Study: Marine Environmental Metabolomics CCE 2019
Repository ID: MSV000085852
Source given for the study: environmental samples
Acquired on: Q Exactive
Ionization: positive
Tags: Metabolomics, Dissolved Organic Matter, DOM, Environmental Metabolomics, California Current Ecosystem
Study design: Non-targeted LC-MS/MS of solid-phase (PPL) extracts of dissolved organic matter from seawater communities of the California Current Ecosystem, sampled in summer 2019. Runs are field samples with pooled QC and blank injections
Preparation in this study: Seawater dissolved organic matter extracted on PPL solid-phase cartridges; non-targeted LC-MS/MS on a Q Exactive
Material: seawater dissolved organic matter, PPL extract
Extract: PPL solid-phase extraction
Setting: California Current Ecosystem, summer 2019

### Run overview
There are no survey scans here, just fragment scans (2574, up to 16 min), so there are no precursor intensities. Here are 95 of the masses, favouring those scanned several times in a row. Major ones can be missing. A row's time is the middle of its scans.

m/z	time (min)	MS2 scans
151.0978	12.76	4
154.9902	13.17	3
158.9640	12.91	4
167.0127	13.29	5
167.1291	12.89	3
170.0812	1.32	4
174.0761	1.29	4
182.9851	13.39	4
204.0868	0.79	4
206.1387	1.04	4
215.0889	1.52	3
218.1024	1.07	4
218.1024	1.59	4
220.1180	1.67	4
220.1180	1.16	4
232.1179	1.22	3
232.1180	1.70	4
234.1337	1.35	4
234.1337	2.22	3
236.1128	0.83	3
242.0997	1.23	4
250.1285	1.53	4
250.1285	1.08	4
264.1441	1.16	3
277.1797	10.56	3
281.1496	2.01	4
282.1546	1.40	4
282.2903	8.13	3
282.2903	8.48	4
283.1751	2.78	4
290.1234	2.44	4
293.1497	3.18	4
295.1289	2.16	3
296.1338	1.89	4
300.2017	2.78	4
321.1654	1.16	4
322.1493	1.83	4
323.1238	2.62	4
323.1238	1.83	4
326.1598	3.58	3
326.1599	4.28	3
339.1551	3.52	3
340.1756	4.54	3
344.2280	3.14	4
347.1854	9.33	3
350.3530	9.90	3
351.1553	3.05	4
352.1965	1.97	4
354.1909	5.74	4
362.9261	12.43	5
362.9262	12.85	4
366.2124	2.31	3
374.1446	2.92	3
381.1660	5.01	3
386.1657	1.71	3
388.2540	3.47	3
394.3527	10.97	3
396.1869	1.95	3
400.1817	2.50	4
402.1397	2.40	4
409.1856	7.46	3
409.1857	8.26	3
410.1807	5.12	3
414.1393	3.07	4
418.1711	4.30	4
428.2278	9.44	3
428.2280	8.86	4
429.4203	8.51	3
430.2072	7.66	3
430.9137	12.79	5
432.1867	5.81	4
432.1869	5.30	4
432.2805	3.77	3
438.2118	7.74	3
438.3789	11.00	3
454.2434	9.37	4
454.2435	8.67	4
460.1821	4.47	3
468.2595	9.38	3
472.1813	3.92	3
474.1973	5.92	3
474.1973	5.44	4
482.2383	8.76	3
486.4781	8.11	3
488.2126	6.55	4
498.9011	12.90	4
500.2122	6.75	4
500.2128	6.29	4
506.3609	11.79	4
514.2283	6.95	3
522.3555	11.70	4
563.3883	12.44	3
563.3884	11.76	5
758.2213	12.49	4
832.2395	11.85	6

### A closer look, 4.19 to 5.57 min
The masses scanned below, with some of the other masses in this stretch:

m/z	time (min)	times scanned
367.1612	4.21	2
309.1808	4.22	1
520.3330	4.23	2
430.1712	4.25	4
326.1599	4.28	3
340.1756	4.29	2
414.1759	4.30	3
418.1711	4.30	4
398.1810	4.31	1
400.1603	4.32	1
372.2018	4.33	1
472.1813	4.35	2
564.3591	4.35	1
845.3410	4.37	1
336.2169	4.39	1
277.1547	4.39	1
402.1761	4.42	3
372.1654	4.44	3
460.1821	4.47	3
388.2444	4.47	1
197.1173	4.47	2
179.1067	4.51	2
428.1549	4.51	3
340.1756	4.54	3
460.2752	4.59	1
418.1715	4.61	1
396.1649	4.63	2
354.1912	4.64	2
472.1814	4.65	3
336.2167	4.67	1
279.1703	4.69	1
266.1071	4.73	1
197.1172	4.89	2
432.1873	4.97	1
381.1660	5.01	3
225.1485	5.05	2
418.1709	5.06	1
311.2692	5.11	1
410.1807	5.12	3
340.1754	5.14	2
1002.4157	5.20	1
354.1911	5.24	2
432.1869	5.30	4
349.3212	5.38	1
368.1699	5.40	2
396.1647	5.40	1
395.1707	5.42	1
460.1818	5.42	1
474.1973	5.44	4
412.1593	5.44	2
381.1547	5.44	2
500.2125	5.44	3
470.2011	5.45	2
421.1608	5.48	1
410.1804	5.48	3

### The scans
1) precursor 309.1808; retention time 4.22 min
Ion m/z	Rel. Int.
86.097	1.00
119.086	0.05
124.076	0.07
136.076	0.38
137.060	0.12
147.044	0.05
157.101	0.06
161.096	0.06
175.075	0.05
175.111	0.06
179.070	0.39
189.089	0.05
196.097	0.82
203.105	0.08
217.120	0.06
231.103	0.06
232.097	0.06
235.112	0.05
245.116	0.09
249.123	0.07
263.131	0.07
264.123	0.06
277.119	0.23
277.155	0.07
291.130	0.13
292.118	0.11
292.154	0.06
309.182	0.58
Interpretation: Assigned product ions: 196.097 C10H14NO3+, 86.097 C5H12N+. C16H25N2O4+; most likely C16H24N2O4 as [M+H]+. No structure assigned. Confidence 0.99. Class: Carboxylic acids and derivatives.
Candidates for C16H24N2O4 [M+H]+, with the chance of each: 0.18 COC(=O)C(Cc1ccc(O)cc1)NC(=O)C(N)CC(C)C; 0.82 not listed

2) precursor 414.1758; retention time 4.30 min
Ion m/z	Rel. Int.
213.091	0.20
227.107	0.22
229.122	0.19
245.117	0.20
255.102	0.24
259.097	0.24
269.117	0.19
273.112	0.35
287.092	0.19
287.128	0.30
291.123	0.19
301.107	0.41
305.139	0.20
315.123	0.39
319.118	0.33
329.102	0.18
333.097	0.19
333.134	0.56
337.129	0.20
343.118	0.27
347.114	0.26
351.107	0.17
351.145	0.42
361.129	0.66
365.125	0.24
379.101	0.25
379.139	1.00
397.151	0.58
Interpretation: Fragment formulas: 379.139 C19H23O8+, 361.129 C19H21O7+. C19H28NO9+; most likely C19H24O9 as [M+NH4]+. No structure assigned. Confidence 0.98.

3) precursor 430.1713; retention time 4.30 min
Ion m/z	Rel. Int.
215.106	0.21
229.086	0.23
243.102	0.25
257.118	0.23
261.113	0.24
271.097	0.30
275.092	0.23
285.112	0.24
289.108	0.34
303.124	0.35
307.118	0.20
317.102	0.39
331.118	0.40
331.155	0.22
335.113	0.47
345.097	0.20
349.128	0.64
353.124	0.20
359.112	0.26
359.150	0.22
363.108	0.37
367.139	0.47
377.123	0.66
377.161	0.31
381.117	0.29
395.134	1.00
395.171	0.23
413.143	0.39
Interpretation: Peaks explained: 395.134 C19H23O9+, 377.123 C19H21O8+, 349.128 C18H21O7+. C19H28NO10+; most likely C19H24O10 as [M+NH4]+. No structure assigned. Confidence 0.98.

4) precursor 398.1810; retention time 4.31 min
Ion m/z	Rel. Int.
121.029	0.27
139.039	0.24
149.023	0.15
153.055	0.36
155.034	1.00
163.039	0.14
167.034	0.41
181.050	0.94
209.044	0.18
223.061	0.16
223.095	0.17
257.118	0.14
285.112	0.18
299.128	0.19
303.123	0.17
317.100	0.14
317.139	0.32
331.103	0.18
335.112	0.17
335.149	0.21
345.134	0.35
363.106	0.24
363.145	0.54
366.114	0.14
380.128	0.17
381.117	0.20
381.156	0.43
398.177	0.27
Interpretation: Assigned product ions: 381.156 C19H25O8+, 363.145 C19H23O7+, 181.050 C9H9O4+, 155.034 C7H7O4+. C19H28NO8+; most likely C19H24O8 as [M+NH4]+. No structure assigned. Confidence 0.97.

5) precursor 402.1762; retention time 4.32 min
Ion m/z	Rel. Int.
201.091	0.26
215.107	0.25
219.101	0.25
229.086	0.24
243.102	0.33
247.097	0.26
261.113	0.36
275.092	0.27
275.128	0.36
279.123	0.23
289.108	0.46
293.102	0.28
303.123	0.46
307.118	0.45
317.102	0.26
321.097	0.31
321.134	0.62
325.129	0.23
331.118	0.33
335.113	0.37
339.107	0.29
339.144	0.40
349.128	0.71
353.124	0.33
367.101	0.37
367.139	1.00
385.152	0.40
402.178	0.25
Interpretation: Fragments: 367.139 C18H23O8+, 349.128 C18H21O7+, 321.134 C17H21O6+, 307.118 C16H19O6+, 303.123 C17H19O5+, 289.108 C16H17O5+. C18H28NO9+; most likely C18H24O9 as [M+NH4]+. No structure assigned. Confidence 0.96.

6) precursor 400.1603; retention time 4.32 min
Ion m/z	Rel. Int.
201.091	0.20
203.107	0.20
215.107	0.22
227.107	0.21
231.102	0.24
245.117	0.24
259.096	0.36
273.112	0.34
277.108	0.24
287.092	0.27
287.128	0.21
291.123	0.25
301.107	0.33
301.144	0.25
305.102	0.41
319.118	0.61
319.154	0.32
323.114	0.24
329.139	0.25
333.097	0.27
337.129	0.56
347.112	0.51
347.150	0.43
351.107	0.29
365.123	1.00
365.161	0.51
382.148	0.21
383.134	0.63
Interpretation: Fragment formulas: 383.134 C18H23O9+, 365.123 C18H21O8+, 337.129 C17H21O7+, 319.118 C17H19O6+, 305.102 C16H17O6+, 259.096 C15H15O4+. Composition C18H26NO9+; not identified further. Confidence 1.00.

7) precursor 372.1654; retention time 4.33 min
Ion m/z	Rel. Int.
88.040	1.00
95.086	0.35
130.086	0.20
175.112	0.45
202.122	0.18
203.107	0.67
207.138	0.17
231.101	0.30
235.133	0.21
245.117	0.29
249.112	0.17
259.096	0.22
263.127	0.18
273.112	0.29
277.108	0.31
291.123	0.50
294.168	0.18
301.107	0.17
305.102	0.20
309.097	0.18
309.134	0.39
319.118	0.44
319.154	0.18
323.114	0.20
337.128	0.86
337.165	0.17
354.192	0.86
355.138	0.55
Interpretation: Fragment formulas: 337.128 C17H21O7+, 203.107 C13H15O2+. Composition C17H26NO8+; not identified further. Confidence 0.99.

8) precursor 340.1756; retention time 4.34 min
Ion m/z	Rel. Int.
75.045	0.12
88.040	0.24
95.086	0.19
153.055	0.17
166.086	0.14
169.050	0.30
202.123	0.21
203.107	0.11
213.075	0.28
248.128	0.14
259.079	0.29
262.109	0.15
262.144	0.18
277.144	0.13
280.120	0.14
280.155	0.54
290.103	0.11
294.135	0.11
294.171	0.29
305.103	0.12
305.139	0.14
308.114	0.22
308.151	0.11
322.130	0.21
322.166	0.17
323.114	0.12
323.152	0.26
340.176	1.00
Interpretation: Fragments: 294.171 C16H24NO4+, 280.155 C15H22NO4+, 169.050 C8H9O4+, 88.040 C3H6NO2+. Composition C17H26NO6+; not identified further. Confidence 0.98.

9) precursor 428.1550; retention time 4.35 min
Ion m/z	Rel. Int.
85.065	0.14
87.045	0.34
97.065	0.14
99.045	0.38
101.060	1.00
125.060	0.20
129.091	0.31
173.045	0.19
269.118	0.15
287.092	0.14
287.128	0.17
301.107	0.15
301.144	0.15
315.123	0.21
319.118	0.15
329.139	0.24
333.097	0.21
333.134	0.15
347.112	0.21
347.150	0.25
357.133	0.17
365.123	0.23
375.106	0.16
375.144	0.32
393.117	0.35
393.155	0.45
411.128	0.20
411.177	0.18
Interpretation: Assigned product ions: 101.060 C5H9O2+, 99.045 C5H7O2+. C19H26NO10+; most likely C19H22O10 as [M+NH4]+. No structure assigned. Confidence 0.90.

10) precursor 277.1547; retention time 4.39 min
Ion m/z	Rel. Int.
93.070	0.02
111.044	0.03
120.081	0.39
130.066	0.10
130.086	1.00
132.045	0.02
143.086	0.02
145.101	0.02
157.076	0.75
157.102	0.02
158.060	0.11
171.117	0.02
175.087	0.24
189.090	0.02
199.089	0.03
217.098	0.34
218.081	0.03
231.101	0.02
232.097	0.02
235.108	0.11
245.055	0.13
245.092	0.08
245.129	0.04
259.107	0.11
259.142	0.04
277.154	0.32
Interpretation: Fragments: 157.076 C10H9N2+, 130.086 C6H12NO2+, 120.081 C8H10N+. Ion formula probably C15H21N2O3+. Confidence 0.76.

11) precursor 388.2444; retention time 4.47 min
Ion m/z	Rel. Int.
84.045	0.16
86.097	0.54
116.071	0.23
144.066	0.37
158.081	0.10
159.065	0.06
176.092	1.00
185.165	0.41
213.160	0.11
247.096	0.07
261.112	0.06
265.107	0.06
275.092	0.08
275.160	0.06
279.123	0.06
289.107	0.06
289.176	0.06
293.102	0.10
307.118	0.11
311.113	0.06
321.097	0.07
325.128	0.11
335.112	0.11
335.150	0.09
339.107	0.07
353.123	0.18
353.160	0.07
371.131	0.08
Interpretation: Assigned product ions: 185.165 C10H21N2O+, 176.092 C7H14NO4+, 144.066 C6H10NO3+, 86.097 C5H12N+. C18H34N3O6+; most likely C18H33N3O6 as [M+H]+. No structure assigned. Confidence 0.99.

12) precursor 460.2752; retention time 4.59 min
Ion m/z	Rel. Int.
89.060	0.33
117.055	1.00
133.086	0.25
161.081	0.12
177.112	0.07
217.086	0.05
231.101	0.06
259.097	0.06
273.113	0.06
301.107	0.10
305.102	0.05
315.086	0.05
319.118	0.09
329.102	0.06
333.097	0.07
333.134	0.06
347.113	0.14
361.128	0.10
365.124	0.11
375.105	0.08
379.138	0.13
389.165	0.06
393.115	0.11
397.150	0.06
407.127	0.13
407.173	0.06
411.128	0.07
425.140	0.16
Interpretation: Fragment formulas: 117.055 C5H9O3+, 89.060 C4H9O2+. C19H42NO11+; most likely C19H38O11 as [M+NH4]+. No structure assigned. Confidence 0.96. Class: Carboxylic acids and derivatives.
Candidates for C19H38O11 [M+NH4]+, with the chance of each: 0.22 COC(=O)COCCOCCOCCOCCOCCOCCOCCOCCO; 0.07 O=C(O)CCOCCOCCOCCOCCOCCOCCOCCOCCO; 0.71 not listed

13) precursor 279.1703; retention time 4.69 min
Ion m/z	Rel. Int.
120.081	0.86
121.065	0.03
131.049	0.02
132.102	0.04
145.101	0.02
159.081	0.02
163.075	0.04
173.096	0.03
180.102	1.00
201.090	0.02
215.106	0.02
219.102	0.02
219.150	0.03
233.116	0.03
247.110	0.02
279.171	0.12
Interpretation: Assigned product ions: 180.102 C10H14NO2+, 163.075 C10H11O2+, 120.081 C8H10N+. C15H23N2O3+; most likely C15H22N2O3 as [M+H]+. No structure assigned. Confidence 0.94. Class: Carboxylic acids and derivatives.
Candidates for C15H22N2O3 [M+H]+, with the chance of each: 0.19 COC(=O)C(Cc1ccccc1)NC(=O)C(N)C(C)C; 0.81 not listed

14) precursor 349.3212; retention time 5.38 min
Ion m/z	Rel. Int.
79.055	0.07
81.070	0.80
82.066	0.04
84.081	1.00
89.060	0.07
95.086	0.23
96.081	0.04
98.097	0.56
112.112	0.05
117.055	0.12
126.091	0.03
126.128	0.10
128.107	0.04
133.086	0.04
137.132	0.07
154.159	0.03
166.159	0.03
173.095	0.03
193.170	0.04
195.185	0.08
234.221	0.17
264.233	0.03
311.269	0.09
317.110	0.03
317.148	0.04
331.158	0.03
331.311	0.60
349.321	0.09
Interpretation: Fragment formulas: 331.311 C22H39N2+, 98.097 C6H12N+, 84.081 C5H10N+, 81.070 C6H9+. C22H41N2O+; most likely C22H40N2O as [M+H]+. No structure assigned. Confidence 0.74.

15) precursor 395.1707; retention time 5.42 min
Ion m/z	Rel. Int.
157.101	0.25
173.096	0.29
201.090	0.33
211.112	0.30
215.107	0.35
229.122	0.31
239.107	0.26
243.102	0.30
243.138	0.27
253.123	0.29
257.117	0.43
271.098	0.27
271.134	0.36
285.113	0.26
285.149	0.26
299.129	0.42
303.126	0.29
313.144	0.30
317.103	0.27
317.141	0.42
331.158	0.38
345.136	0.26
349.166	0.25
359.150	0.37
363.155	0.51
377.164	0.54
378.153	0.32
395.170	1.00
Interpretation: Peaks explained: 359.150 C20H23O6+, 299.129 C18H19O4+. C20H27O8+; most likely C20H26O8 as [M+H]+. No structure assigned. Confidence 0.97.

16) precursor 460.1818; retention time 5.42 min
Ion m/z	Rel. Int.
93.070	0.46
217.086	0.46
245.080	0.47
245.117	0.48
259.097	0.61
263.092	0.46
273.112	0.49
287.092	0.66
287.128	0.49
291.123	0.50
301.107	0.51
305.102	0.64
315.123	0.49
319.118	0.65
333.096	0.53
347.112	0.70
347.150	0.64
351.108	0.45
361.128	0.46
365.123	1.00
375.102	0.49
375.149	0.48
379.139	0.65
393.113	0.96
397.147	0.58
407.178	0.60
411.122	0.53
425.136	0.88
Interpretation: Fragments: 379.139 C19H23O8+, 319.118 C17H19O6+. C20H30NO11+; most likely C20H26O11 as [M+NH4]+. No structure assigned.

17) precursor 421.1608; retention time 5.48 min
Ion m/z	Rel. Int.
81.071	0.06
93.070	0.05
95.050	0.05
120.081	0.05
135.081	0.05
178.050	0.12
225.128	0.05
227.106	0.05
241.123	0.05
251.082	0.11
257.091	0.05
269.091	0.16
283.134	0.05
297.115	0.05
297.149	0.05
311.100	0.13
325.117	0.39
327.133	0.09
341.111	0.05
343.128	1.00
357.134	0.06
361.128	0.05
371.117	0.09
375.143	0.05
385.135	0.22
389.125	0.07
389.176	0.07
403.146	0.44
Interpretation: By mass alone: 135.081 C9H11O+, 93.070 C7H9+, 81.071 C6H9+.

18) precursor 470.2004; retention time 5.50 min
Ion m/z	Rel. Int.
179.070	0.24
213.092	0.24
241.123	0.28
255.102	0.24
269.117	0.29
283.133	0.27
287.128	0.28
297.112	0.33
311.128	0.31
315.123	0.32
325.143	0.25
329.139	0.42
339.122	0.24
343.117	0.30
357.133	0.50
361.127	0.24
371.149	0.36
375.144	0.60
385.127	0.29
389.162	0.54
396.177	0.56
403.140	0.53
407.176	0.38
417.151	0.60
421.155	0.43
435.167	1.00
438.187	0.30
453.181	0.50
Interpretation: Fragments: 435.167 C22H27O9+, 403.140 C21H23O8+, 389.162 C21H25O7+, 375.144 C20H23O7+, 357.133 C20H21O6+, 329.139 C19H21O5+. C22H32NO10+; most likely C22H28O10 as [M+NH4]+. No structure assigned.

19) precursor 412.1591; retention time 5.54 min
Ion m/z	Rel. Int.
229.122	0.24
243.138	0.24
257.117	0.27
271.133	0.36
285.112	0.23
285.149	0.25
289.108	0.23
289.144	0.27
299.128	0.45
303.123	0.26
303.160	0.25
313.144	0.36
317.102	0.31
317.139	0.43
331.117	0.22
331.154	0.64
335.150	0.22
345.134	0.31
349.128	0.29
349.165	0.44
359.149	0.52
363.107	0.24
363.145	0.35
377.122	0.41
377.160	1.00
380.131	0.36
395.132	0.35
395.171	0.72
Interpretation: Assigned product ions: 317.139 C18H21O5+, 299.128 C18H19O4+, 271.133 C17H19O3+. C19H26NO9+; most likely C19H22O9 as [M+NH4]+. No structure assigned.

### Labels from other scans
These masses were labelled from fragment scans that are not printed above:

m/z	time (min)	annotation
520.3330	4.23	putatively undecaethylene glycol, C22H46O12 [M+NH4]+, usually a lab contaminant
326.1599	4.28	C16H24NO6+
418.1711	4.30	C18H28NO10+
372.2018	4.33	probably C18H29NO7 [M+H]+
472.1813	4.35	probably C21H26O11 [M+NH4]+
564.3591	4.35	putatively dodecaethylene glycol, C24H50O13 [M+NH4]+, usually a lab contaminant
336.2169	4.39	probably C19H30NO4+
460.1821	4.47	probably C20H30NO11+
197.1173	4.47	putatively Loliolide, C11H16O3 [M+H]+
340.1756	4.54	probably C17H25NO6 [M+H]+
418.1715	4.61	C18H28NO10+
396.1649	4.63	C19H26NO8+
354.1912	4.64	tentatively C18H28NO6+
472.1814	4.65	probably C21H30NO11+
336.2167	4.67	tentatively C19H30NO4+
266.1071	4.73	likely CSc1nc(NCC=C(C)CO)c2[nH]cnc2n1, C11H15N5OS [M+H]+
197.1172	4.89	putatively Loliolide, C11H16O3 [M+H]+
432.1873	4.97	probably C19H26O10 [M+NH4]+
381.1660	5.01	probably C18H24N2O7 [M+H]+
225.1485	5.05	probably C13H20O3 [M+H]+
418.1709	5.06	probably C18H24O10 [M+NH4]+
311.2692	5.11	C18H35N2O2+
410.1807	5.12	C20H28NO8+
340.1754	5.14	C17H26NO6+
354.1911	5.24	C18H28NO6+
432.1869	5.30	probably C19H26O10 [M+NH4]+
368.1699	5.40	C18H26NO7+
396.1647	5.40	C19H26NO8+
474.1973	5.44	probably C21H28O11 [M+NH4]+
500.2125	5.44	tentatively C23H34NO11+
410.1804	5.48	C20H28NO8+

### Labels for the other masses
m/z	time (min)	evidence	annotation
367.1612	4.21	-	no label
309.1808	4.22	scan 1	probably C16H24N2O4 [M+H]+
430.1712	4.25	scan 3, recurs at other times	probably C19H24O10 [M+NH4]+ (perhaps background, or a peak's tail)
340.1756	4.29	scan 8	C17H26NO6+
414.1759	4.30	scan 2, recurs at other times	probably C19H24O9 [M+NH4]+ (perhaps background, or a peak's tail)
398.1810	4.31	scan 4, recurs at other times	probably C19H24O8 [M+NH4]+ (perhaps background, or a peak's tail)
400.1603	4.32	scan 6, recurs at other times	C18H26NO9+ (perhaps background, or a peak's tail)
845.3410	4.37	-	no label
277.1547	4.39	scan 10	tentatively C15H21N2O3+
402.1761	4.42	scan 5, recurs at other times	probably C18H24O9 [M+NH4]+ (perhaps background, or a peak's tail)
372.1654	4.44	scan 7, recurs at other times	C17H26NO8+ (perhaps background, or a peak's tail)
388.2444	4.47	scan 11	probably C18H33N3O6 [M+H]+
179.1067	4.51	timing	probably [M+H-H2O]+ of the molecule that gives 197.1173 (putatively Loliolide)
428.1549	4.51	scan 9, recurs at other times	probably C19H22O10 [M+NH4]+ (perhaps background, or a peak's tail)
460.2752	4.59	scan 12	probably C19H38O11 [M+NH4]+
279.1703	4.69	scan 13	probably C15H22N2O3 [M+H]+
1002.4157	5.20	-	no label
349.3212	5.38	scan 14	probably C22H40N2O [M+H]+
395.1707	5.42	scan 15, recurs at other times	probably C20H26O8 [M+H]+ (perhaps background, or a peak's tail)
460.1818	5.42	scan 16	probably C20H26O11 [M+NH4]+
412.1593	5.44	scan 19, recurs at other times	probably C19H22O9 [M+NH4]+ (perhaps background, or a peak's tail)
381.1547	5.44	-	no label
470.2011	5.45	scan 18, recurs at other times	probably C22H28O10 [M+NH4]+ (perhaps background, or a peak's tail)
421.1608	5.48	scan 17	no label

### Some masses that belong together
- At 4.47 min, 2 masses probably come from one molecule, putatively Loliolide (C11H16O3): 197.1173 [M+H]+ and 179.1067 [M+H-H2O]+.